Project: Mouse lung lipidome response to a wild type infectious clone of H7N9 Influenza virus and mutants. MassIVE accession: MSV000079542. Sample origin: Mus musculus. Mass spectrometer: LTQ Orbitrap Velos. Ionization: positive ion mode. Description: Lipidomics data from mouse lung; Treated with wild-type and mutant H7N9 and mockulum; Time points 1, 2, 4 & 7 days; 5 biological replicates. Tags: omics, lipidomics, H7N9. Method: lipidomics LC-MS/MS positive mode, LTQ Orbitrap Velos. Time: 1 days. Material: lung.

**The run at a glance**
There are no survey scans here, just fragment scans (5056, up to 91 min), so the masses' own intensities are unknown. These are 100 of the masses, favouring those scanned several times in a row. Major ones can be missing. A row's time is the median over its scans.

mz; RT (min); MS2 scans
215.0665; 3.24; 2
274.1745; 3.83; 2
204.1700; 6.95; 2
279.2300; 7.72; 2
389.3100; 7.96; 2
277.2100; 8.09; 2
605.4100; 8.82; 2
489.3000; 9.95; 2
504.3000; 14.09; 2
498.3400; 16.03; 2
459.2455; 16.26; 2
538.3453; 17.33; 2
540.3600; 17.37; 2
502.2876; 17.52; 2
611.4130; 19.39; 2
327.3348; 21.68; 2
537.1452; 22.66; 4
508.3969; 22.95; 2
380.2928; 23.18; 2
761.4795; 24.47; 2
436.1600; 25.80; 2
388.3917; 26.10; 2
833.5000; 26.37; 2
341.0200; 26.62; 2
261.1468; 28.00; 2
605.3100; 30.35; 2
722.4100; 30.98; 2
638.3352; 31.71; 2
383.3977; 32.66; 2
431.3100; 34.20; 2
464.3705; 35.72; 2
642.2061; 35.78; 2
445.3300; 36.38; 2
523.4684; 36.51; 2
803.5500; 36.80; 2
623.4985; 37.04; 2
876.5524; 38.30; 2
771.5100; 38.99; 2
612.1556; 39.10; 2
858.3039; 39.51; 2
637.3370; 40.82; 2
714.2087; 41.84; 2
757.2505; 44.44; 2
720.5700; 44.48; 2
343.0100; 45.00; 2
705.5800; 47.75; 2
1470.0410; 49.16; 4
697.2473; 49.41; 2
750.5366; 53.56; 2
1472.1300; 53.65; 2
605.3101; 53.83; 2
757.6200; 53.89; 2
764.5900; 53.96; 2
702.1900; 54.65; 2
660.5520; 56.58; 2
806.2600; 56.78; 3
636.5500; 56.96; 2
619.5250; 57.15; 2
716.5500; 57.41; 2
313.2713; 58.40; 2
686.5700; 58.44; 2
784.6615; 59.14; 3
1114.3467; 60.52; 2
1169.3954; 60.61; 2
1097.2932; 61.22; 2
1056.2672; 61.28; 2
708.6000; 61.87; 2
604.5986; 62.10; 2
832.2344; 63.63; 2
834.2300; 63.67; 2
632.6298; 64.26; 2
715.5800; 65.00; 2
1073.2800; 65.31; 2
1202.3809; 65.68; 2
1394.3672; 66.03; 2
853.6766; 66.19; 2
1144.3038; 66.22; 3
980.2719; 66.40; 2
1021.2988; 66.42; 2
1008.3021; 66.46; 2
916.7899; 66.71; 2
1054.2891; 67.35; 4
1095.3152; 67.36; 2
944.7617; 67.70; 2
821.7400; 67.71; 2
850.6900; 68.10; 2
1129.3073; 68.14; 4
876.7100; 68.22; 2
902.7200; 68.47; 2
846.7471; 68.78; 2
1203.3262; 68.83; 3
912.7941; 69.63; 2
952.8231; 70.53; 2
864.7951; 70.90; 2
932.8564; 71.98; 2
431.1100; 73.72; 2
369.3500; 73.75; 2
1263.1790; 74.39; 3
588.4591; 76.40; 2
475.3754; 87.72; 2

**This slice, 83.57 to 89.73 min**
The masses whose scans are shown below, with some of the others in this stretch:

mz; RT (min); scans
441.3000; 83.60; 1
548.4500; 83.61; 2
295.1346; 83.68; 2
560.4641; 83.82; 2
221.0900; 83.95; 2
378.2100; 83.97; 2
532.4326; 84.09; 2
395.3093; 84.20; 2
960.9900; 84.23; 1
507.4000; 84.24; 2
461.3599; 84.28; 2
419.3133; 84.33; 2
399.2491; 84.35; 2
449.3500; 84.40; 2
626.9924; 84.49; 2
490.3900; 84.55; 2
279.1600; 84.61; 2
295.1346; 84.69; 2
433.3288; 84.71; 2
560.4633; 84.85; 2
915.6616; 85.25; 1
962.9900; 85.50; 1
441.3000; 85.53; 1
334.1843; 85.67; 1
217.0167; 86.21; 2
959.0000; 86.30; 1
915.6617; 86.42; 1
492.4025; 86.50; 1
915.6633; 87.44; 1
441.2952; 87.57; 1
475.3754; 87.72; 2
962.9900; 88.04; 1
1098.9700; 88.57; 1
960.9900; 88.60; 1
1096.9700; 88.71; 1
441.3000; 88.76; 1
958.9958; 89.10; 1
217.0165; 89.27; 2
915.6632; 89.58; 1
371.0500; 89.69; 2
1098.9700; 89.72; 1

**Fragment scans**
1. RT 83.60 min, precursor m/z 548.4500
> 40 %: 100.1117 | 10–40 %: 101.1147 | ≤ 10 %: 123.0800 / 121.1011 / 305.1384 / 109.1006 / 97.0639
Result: Low-mass fragments fit 123.0800 C8H11O+, 121.1011 C9H13+, 109.1006 C8H13+, 100.1117 C6H14N+. Candidate ion formulas, none certain: C30H62NO7+, score 0.23.

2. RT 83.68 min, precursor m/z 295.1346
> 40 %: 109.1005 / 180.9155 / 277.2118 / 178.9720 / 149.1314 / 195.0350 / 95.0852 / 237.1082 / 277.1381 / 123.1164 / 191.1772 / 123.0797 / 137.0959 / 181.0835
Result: Low-mass fragments fit 149.1314 C11H17+, 137.0959 C9H13O+, 123.1164 C9H15+, 123.0797 C8H11O+, 109.1005 C8H13+, 95.0852 C7H11+.

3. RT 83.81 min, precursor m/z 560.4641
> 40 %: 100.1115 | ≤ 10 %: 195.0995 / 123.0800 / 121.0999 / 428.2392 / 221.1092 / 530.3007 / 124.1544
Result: The ion is C35H62NO4+. A better scan would help confirm this. Confidence 0.90.
Annotated peaks:
- 100.1115 = C6H14N+
- 121.0999 = C9H13+
- 123.0800 = C8H11O+

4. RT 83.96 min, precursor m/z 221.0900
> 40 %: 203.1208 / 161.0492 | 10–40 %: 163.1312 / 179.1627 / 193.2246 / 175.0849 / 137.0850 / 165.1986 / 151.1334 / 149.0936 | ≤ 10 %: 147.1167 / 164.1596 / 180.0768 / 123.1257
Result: Precursor loses CH2O2 to 175.0849.

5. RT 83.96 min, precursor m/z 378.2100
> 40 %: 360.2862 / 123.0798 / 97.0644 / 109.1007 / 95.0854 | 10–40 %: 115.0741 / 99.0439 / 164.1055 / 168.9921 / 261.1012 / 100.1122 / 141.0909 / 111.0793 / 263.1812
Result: Tentative composition C17H32NO8+. This spectrum alone may not be enough to confirm it. Confidence 0.72.
Annotated peaks:
- 95.0854 = C7H11+
- 97.0644 = C6H9O+
- 99.0439 = C5H7O2+
- 109.1007 = C8H13+
- 111.0793 = C7H11O+
- 115.0741 = C6H11O2+
- 123.0798 = C8H11O+
- 141.0909 = C8H13O2+
- 164.1055 = C10H14NO+

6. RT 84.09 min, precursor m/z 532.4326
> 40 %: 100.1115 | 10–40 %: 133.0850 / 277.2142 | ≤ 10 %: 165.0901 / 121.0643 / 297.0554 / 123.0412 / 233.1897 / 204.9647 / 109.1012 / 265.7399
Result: Tentative composition C33H58NO4+. A better scan would help confirm this. Confidence 0.75.
Annotated peaks:
- 100.1115 = C6H14N+
- 109.1012 = C8H13+
- 121.0643 = C8H9O+
- 165.0901 = C10H13O2+
- 233.1897 = C16H25O+
- 277.2142 = C18H29O2+

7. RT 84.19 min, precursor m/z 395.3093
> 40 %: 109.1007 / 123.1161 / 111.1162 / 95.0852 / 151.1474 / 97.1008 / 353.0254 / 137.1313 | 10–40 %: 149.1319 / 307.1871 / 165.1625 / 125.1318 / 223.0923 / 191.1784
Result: Low-mass fragments fit 165.1625 C12H21+, 151.1474 C11H19+, 149.1319 C11H17+, 137.1313 C10H17+, 125.1318 C9H17+, 123.1161 C9H15+, 111.1162 C8H15+, 109.1007 C8H13+, 97.1008 C7H13+, 95.0852 C7H11+.

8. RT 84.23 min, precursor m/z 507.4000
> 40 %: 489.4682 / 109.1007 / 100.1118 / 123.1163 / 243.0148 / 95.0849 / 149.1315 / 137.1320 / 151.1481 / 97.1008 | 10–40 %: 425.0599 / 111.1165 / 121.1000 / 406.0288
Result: Low-mass fragments fit 151.1481 C11H19+, 149.1315 C11H17+, 137.1320 C10H17+, 123.1163 C9H15+, 121.1000 C9H13+, 111.1165 C8H15+, 109.1007 C8H13+, 100.1118 C6H14N+, 97.1008 C7H13+, 95.0849 C7H11+.

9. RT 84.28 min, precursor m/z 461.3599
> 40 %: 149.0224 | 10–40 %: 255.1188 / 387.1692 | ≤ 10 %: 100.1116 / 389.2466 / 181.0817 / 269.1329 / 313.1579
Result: C29H49O4+; most likely C29H48O4 as [M+H]+. No structure assigned. Confidence 0.86. Likely class: Benzene and substituted derivatives. A better scan would help confirm this.
Annotated peaks:
- 149.0224 = C8H5O3+
Structure candidates for C29H48O4 [M+H]+, most likely first:
- 1-O-decyl 2-O-undecyl benzene-1,2-dicarboxylate, CCCCCCCCCCCOC(=O)c1ccccc1C(=O)OCCCCCCCCCC: 13%
- 2-henicosoxycarbonylbenzoic acid, CCCCCCCCCCCCCCCCCCCCCOC(=O)c1ccccc1C(=O)O: 8%
- none of these: 79%

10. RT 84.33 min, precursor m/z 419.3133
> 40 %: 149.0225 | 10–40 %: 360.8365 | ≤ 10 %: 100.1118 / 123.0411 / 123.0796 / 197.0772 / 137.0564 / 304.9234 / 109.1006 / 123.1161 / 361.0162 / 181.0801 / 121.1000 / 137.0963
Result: [M+H]+ of C26H42O4; a weak lead is Diisononyl phthalate, CC(C)CCCCCCOC(=O)c1ccccc1C(=O)OCCCCCCC(C)C or something close to it. Confidence 0.55.
Annotated peaks:
- 109.1006 = C8H13+
- 121.1000 = C9H13+
- 123.0796 = C8H11O+
- 123.1161 = C9H15+
- 137.0963 = C9H13O+
- 149.0225 = C8H5O3+
Structure candidates for C26H42O4 [M+H]+, most likely first:
- Diisononyl phthalate, CC(C)CCCCCCOC(=O)c1ccccc1C(=O)OCCCCCCC(C)C: 50%
- none of these: 50%

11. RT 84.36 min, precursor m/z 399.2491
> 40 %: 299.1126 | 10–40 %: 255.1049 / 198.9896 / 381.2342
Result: The ion is C18H40O7P+. A better scan would help confirm this. Some main peaks are unassigned, so the spectrum may be mixed.

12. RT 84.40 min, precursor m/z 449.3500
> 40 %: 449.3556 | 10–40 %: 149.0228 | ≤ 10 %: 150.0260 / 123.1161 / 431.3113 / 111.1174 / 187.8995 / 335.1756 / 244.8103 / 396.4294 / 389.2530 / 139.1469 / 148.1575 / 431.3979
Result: Low-mass fragments fit 139.1469 C10H19+, 123.1161 C9H15+.

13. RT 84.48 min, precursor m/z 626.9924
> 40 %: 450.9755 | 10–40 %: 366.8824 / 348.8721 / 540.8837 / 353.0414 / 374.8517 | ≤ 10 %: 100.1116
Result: Reads as inorganic or metal-containing ion. Confidence 0.80.

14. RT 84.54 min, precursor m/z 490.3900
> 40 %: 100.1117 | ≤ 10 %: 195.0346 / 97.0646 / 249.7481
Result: Low-mass fragments fit 100.1117 C6H14N+, 97.0646 C6H9O+.

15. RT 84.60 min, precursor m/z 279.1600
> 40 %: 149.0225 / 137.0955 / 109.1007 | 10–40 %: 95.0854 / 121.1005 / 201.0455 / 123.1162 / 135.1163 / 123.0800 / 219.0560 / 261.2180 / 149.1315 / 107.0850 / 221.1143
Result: Low-mass fragments fit 149.1315 C11H17+, 137.0955 C9H13O+, 135.1163 C10H15+, 123.1162 C9H15+, 123.0800 C8H11O+, 121.1005 C9H13+, 109.1007 C8H13+, 107.0850 C8H11+, 95.0854 C7H11+. Candidate ion formulas, none certain: C13H27O4S+, score 0.40.

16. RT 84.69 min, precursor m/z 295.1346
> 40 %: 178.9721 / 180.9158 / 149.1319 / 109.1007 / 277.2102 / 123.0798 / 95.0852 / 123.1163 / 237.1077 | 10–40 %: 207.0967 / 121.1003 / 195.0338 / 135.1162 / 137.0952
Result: Reads as siloxane background ion. A better scan would help confirm this. Confidence 0.93.

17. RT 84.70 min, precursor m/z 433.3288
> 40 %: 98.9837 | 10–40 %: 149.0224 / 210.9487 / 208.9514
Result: Tentative composition C27H45O4+. Some main peaks are unassigned, so the spectrum may be mixed.

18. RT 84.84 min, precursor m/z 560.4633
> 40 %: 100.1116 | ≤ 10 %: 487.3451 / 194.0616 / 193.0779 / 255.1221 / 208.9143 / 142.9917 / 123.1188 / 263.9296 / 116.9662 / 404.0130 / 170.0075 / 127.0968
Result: Tentative composition C35H62NO4+. A better scan would help confirm this. Confidence 0.79.
Annotated peaks:
- 100.1116 = C6H14N+

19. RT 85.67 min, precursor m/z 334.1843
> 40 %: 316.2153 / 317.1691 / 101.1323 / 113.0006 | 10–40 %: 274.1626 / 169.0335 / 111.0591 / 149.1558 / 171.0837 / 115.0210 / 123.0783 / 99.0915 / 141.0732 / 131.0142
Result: Low-mass fragments fit 101.1323 C7H17+, 99.0915 C5H11N2+.

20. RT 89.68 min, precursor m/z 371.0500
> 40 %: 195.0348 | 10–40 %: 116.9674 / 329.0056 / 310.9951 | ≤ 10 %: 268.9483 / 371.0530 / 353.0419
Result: Candidate ion formulas, none certain: C15H16FN2O4S2+, score 0.36.

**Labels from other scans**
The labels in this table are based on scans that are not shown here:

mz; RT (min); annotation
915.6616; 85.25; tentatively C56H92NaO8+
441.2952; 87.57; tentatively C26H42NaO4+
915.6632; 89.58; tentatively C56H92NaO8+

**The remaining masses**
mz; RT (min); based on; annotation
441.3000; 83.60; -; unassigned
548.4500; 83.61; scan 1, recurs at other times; unassigned (perhaps background, or a peak's tail)
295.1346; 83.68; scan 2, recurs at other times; unassigned (perhaps background, or a peak's tail)
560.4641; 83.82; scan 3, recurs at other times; probably C35H62NO4+ (perhaps background, or a peak's tail)
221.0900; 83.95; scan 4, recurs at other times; unassigned (perhaps background, or a peak's tail)
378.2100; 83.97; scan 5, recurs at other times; tentatively C17H32NO8+ (perhaps background, or a peak's tail)
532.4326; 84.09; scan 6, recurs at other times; tentatively C33H58NO4+ (perhaps background, or a peak's tail)
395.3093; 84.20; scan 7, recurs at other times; unassigned (perhaps background, or a peak's tail)
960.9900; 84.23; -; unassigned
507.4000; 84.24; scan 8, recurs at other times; unassigned (perhaps background, or a peak's tail)
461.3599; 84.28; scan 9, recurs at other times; probably C29H48O4 [M+H]+ (perhaps background, or a peak's tail)
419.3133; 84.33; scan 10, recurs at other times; tentatively Diisononyl phthalate or an isomer, C26H42O4 [M+H]+, usually a lab contaminant (perhaps background, or a peak's tail)
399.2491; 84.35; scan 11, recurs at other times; probably C18H40O7P+ (the spectrum may be mixed) (perhaps background, or a peak's tail)
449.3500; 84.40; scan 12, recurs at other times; unassigned (perhaps background, or a peak's tail)
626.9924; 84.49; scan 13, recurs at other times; probably an inorganic or metal-containing ion (perhaps background, or a peak's tail)
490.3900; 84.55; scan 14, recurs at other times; unassigned (perhaps background, or a peak's tail)
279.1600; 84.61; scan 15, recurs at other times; unassigned (perhaps background, or a peak's tail)
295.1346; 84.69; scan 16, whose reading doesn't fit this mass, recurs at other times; unassigned (perhaps background, or a peak's tail)
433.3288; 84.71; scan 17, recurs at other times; tentatively C27H45O4+ (the spectrum may be mixed) (perhaps background, or a peak's tail)
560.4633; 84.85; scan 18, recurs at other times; tentatively C35H62NO4+ (perhaps background, or a peak's tail)
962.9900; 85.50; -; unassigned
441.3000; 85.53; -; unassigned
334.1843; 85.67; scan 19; unassigned
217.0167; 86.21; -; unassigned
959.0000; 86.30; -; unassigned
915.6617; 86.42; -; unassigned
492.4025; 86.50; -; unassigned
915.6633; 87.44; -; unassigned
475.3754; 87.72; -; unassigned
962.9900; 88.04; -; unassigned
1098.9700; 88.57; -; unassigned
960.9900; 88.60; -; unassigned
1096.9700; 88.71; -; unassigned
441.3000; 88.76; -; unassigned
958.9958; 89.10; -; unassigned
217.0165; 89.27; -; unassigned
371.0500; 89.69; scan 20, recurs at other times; unassigned (perhaps background, or a peak's tail)
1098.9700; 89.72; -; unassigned